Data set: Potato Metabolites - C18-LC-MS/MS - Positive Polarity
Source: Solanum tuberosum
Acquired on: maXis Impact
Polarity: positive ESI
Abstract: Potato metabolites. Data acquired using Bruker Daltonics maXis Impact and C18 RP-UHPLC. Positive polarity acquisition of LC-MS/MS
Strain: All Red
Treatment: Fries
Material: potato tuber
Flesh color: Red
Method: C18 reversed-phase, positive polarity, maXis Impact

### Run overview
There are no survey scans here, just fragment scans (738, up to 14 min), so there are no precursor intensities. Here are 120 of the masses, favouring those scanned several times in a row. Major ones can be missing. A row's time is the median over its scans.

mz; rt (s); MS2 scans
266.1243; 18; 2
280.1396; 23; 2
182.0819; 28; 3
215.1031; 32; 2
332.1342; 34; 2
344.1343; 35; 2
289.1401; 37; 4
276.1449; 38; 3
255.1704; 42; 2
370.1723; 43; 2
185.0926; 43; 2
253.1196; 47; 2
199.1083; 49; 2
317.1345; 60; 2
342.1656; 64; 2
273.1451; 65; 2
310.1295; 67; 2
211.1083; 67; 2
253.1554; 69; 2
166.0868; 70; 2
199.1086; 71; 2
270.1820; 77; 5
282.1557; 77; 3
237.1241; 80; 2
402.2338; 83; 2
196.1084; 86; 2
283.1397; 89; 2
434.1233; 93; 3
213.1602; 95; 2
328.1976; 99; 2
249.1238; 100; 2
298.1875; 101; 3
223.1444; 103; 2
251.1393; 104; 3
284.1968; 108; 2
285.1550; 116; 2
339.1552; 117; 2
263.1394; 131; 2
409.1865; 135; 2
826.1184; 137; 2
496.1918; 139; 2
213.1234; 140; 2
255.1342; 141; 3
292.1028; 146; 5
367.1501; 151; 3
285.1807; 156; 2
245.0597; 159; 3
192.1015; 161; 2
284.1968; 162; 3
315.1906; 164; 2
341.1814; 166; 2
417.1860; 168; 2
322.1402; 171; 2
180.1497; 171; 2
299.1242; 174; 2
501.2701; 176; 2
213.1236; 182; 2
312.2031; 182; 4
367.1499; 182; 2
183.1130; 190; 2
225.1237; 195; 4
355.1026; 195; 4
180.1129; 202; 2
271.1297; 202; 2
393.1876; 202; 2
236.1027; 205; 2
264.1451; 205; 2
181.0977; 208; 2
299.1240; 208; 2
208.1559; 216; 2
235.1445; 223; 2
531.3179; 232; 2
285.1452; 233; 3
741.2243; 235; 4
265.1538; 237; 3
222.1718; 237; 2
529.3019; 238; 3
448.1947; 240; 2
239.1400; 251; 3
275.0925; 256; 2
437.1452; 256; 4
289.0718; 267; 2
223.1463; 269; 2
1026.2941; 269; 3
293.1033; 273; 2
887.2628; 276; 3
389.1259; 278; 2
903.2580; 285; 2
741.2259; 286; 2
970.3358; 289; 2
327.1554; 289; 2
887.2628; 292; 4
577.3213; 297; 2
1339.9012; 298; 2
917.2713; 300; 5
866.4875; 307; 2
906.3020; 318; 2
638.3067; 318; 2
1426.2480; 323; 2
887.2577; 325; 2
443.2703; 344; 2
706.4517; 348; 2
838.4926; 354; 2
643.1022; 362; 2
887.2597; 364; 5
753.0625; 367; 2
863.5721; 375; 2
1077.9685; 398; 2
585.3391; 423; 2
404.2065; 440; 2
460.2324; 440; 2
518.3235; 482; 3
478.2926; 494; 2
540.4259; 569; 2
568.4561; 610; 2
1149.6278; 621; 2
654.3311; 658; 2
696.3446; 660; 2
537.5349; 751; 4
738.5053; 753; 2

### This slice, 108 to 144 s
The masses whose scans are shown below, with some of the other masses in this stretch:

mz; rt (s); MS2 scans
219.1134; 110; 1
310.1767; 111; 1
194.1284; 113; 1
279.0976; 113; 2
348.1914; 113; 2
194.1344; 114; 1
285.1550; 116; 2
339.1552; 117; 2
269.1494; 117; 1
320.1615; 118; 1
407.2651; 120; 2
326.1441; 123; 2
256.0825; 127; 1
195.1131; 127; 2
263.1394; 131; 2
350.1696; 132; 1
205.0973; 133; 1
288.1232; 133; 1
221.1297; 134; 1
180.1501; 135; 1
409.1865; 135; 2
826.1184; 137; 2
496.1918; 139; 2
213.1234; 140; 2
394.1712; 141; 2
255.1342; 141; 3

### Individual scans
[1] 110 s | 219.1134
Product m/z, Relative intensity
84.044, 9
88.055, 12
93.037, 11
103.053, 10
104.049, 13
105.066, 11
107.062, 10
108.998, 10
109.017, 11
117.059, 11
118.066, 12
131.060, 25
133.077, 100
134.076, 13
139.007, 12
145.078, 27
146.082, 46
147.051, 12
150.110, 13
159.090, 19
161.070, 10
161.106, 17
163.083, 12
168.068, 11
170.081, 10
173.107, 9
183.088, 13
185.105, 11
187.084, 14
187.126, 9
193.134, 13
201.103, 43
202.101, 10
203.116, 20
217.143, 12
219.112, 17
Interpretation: C12H15N2O2+; most likely C12H14N2O2 as [M+H]+. No structure assigned.

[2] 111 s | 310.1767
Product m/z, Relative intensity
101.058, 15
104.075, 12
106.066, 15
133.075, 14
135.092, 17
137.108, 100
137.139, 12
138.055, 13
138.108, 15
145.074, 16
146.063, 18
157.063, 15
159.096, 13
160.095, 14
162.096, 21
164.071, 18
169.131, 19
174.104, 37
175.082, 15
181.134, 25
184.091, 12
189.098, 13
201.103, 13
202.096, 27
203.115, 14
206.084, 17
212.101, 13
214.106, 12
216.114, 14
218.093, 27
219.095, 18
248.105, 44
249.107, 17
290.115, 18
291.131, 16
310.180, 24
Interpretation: Neutral losses: C5H7NO3 to 181.134. Low-mass fragments fit 137.108 C8H13N2+, 106.066 C7H8N+. Tentative formulas, best first: C13H29NO5P+ 0.13; C15H24N3O4+ 0.13.

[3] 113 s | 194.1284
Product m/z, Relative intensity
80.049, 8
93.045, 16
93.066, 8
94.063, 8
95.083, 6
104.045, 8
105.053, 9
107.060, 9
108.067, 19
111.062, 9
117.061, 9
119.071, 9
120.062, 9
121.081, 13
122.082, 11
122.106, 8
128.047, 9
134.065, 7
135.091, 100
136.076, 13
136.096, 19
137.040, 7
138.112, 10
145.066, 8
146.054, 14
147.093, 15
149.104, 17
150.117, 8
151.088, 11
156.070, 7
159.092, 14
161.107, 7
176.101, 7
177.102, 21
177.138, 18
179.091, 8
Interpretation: C10H16N3O+; most likely C10H15N3O as [M+H]+. No structure assigned.
Candidates for C10H15N3O [M+H]+, with the chance of each: Sabcomeline, CON=C(C#N)C1CN2CCC1CC2 (0.46); 2-amino-6-ethyl-3-(methylamino)benzamide, CCc1ccc(NC)c(N)c1C(N)=O (0.06); spiro[1,5,6,7-tetrahydroimidazo[4,5-c]pyridine-4,4'-oxane], c1nc2c([nH]1)CCNC21CCOCC1 (0.04); something else (0.44)
Annotated peaks: 177.102 C10H13N2O+ (NH3 lost); 159.092 C10H11N2+ (H2O + NH3 lost); 136.076 C8H10NO+ (C2H6N2 lost); 135.091 C8H11N2+ (C2H5NO lost); 107.060 C6H7N2+ (C4H9NO lost); 93.045 C5H5N2+; 80.049 C5H6N+

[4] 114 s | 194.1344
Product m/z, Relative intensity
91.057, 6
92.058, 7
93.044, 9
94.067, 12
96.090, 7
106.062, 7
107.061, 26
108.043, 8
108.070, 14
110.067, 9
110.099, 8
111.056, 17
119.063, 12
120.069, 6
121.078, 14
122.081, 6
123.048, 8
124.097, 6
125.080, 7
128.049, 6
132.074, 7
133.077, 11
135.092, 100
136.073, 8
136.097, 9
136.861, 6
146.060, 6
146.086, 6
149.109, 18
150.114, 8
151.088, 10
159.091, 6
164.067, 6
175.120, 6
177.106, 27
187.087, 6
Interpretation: No confident match or formula.

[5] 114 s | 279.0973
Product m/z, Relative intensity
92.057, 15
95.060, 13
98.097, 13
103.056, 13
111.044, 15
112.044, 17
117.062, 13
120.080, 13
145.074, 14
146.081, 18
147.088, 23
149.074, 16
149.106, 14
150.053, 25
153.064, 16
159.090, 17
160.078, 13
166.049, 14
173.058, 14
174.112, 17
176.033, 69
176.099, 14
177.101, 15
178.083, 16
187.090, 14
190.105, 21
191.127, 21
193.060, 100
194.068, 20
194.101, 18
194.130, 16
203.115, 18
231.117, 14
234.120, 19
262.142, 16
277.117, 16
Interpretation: Best ion formula, uncertain: C13H15N2O5+.

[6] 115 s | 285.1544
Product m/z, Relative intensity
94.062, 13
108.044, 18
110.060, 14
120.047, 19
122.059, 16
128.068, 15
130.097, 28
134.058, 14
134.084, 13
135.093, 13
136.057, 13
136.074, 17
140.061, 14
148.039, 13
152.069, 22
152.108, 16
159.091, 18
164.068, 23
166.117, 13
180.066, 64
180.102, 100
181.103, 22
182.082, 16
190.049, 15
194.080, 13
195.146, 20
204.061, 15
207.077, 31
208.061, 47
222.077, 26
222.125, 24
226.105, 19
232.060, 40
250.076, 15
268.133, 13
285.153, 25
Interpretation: Low-mass fragments fit 152.108 C9H14NO+.

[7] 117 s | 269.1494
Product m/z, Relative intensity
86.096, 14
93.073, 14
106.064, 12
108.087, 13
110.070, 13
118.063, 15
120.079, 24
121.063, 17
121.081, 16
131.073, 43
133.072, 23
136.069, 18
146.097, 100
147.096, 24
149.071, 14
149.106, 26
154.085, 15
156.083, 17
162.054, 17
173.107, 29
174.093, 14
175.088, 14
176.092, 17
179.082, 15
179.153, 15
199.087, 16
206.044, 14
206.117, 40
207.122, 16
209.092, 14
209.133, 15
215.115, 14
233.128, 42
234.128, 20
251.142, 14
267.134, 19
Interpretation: Best ion formula, uncertain: C13H21N2O4+.
Candidates for C13H20N2O4 [M+H]+, with the chance of each: Dihydroxymelphalan, NC(Cc1ccc(N(CCO)CCO)cc1)C(=O)O (0.38); something else (0.62)
Annotated peaks: 233.128 C13H17N2O2+ (2 H2O lost); 209.092 C10H13N2O3+ (C3H8O lost); 206.117 C12H16NO2+ (CH5NO2 lost); 199.087 C12H11N2O+; 179.153 C11H19N2+ (C2H2O4 lost); 179.082 C9H11N2O2+ (C4H10O2 lost); 176.092 C7H14NO4+ (C6H7N lost); 173.107 C11H13N2+; 154.085 C8H12NO2+; 149.106 C9H13N2+; 149.071 C8H9N2O+; 146.097 C10H12N+; 131.073 C9H9N+•; 106.064 C7H8N+; 86.096 C5H12N+

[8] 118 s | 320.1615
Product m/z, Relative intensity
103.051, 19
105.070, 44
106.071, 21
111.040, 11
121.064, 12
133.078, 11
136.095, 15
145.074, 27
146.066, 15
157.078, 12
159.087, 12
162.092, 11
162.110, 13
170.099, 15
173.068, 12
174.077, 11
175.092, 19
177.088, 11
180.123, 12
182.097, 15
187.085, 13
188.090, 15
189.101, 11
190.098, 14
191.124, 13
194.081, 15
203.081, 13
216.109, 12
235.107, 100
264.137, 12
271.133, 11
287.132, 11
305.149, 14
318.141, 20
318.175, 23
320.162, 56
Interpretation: Low-mass fragments fit 105.070 C8H9+.

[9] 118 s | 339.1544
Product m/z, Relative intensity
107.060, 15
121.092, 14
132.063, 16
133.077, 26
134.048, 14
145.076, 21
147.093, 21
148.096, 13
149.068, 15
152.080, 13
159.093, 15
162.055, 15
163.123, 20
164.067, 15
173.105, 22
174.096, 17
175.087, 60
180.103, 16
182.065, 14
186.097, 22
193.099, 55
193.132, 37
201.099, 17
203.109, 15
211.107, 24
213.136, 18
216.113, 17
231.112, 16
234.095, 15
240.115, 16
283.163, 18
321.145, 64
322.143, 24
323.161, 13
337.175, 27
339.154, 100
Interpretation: C16H23N2O6+; most likely C16H22N2O6 as [M+H]+. No structure assigned. This scan alone may not settle the call.
Annotated peaks: 339.154 precursor; 321.145 C16H21N2O5+ (H2O lost); 283.163 C14H23N2O4+ (C2O2 lost); 231.112 C13H15N2O2+; 211.107 C10H15N2O3+; 193.132 C11H17N2O+; 182.065 C5H12NO6+; 180.103 C10H14NO2+; 175.087 C10H11N2O+; 163.123 C10H15N2+; 162.055 C9H8NO2+; 148.096 C6H14NO3+; 147.093 C9H11N2+; 145.076 C9H9N2+; 134.048 C7H6N2O+•; 133.077 C8H9N2+; 107.060 C6H7N2+

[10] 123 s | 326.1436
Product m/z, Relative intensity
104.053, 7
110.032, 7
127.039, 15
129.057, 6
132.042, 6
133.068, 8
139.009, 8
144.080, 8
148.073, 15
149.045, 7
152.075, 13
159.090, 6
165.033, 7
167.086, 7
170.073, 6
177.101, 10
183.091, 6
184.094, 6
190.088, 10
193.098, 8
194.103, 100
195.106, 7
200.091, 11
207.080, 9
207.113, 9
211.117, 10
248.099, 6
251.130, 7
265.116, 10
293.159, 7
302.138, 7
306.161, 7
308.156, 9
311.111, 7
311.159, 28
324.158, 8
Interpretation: Best ion formula, uncertain: C13H20N5O5+. This scan alone may not settle the call.
Annotated peaks: 248.099 C7H14N5O5+ (C6H6 lost); 207.113 C11H15N2O2+; 194.103 C8H12N5O+; 193.098 C10H13N2O2+; 184.094 C4H14N3O5+; 183.091 C12H11N2+; 144.080 C10H10N+; 127.039 C6H7O3+

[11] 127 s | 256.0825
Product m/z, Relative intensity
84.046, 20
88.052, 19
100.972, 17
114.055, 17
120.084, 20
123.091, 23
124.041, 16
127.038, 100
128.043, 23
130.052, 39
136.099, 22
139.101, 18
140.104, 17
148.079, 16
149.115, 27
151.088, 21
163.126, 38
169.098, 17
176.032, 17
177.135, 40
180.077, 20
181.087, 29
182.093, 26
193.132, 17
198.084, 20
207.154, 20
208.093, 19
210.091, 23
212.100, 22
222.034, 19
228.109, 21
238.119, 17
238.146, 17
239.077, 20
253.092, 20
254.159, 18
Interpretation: Best ion formula, uncertain: C11H14NO6+. This scan alone may not settle the call. Much of the strong signal is not assigned to this ion.

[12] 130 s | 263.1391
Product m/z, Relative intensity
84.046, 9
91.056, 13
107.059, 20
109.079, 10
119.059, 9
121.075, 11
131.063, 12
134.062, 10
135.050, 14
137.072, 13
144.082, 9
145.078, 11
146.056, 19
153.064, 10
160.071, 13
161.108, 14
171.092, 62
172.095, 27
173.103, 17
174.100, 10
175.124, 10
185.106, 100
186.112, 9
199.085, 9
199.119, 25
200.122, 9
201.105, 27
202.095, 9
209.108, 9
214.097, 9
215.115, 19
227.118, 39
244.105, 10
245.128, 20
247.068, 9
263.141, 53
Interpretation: C14H19N2O3+; most likely C14H18N2O3 as [M+H]+. No structure assigned.
Annotated peaks: 263.141 precursor; 245.128 C14H17N2O2+ (H2O lost); 227.118 C14H15N2O+ (2 H2O lost); 209.108 C14H13N2+ (3 H2O lost); 185.106 C12H13N2+ (C2H6O3 lost); 175.124 C11H15N2+ (C3H4O3 lost); 171.092 C11H11N2+ (C3H8O3 lost); 161.108 C10H13N2+; 137.072 C7H9N2O+; 121.075 C7H9N2+; 119.059 C7H7N2+; 107.059 C6H7N2+

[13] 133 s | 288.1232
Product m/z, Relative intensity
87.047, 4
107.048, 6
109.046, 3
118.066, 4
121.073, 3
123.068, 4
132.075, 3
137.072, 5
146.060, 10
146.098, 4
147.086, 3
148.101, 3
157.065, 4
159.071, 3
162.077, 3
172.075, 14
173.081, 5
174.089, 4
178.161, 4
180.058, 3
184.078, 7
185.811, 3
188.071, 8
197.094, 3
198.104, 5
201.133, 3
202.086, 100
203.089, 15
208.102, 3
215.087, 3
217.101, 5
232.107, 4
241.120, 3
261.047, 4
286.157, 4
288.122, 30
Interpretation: C16H18NO4+; most likely C16H17NO4 as [M+H]+. No structure assigned.
Candidates for C16H17NO4 [M+H]+, with the chance of each: Cc1cc(C)cc(NC(=O)C2C3C=CC(O3)C2C(=O)O)c1 (0.05); flexinine, OC1CC2N3CCC2(c2cc4c(cc2C3)OCO4)C2OC12 (0.04); OC1C=CC2N3CCC2(c2cc4c(cc2C3)OCO4)C1O (0.04); something else (0.87)
Annotated peaks: 288.122 precursor; 202.086 C12H12NO2+ (C4H6O2 lost); 188.071 C11H10NO2+; 173.081 C8H13O4+; 172.075 C11H10NO+; 157.065 C11H9O+; 146.060 C9H8NO+; 107.048 C7H7O+

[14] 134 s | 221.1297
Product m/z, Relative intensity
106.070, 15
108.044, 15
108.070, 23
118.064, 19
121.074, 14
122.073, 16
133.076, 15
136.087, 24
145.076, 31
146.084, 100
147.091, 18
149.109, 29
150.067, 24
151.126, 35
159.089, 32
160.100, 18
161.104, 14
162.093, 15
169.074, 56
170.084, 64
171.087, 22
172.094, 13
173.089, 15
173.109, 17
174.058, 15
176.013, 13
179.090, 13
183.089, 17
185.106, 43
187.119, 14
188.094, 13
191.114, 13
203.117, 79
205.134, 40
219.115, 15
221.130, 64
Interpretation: Tentative formulas, best first: C12H17N2O2+ 0.64. If C12H17N2O2+: assigned product ions: 203.117 C12H15N2O+, 185.106 C12H13N2+, 173.109 C11H13N2+, 147.091 C9H11N2+, 145.076 C9H9N2+, 133.076 C8H9N2+, 118.064 C8H8N+, 108.044 C6H6NO+.

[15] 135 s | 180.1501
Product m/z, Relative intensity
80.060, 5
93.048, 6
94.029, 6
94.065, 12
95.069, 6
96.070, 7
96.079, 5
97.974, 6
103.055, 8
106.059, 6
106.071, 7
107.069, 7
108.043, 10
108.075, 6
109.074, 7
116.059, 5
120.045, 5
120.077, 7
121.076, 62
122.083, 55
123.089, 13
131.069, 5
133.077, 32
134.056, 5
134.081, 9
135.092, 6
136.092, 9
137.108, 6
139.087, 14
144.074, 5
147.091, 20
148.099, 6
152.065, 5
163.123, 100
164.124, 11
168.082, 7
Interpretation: Best ion formula, uncertain: C10H18N3+. This spectrum alone may not be enough to confirm it.
Annotated peaks: 163.123 C10H15N2+ (NH3 lost); 137.108 C8H13N2+ (C2H5N lost); 135.092 C8H11N2+ (C2H7N lost); 122.083 C7H10N2+•; 121.076 C7H9N2+ (C3H9N lost); 94.065 C6H8N+ (C4H10N2 lost)

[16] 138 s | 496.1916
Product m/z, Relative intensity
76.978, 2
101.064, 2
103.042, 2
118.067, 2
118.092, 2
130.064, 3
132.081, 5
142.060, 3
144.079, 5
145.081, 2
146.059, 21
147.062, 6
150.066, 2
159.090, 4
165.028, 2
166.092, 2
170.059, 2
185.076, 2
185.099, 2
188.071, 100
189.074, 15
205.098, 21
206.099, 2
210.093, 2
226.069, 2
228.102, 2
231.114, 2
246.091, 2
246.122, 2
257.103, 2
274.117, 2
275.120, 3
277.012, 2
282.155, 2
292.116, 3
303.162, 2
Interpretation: C22H30N3O10+; most likely C22H29N3O10 as [M+H]+. No structure assigned. Class: Carboxylic acids and derivatives.
Annotated peaks: 205.098 C11H13N2O2+; 188.071 C11H10NO2+; 146.059 C9H8NO+; 132.081 C9H10N+

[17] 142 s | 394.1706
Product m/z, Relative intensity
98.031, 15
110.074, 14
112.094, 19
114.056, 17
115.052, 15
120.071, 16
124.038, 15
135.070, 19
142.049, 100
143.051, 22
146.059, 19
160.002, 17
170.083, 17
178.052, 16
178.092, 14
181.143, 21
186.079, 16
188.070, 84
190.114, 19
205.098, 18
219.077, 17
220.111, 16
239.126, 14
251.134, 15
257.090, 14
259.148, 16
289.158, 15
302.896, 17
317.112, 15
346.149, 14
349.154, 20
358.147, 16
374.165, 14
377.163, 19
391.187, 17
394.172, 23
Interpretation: Neutral losses: HF to 374.165. Low-mass fragments fit 142.049 C6H8NO3+, 114.056 C5H8NO2+.

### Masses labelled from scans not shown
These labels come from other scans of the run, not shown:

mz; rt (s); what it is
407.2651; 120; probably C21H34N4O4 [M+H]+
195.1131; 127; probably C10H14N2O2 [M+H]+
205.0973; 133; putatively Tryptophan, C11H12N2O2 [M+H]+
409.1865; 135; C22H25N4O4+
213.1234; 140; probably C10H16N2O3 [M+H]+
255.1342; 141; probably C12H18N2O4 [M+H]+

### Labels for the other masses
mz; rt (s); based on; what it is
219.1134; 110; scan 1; probably C12H14N2O2 [M+H]+
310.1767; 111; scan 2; unknown
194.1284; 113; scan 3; probably C10H15N3O [M+H]+
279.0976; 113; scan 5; tentatively C13H15N2O5+
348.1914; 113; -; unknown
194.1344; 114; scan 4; unknown
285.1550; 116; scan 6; unknown
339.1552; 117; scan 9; probably C16H22N2O6 [M+H]+
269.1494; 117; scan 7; tentatively C13H21N2O4+
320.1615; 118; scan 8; unknown
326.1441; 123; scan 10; tentatively C13H20N5O5+
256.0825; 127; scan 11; tentatively C11H14NO6+ (the spectrum may be mixed)
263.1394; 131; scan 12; probably C14H18N2O3 [M+H]+
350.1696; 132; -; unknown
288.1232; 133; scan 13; probably C16H17NO4 [M+H]+
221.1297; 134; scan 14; unknown
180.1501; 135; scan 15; tentatively C10H18N3+
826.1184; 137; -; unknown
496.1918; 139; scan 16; probably C22H29N3O10 [M+H]+
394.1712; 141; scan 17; unknown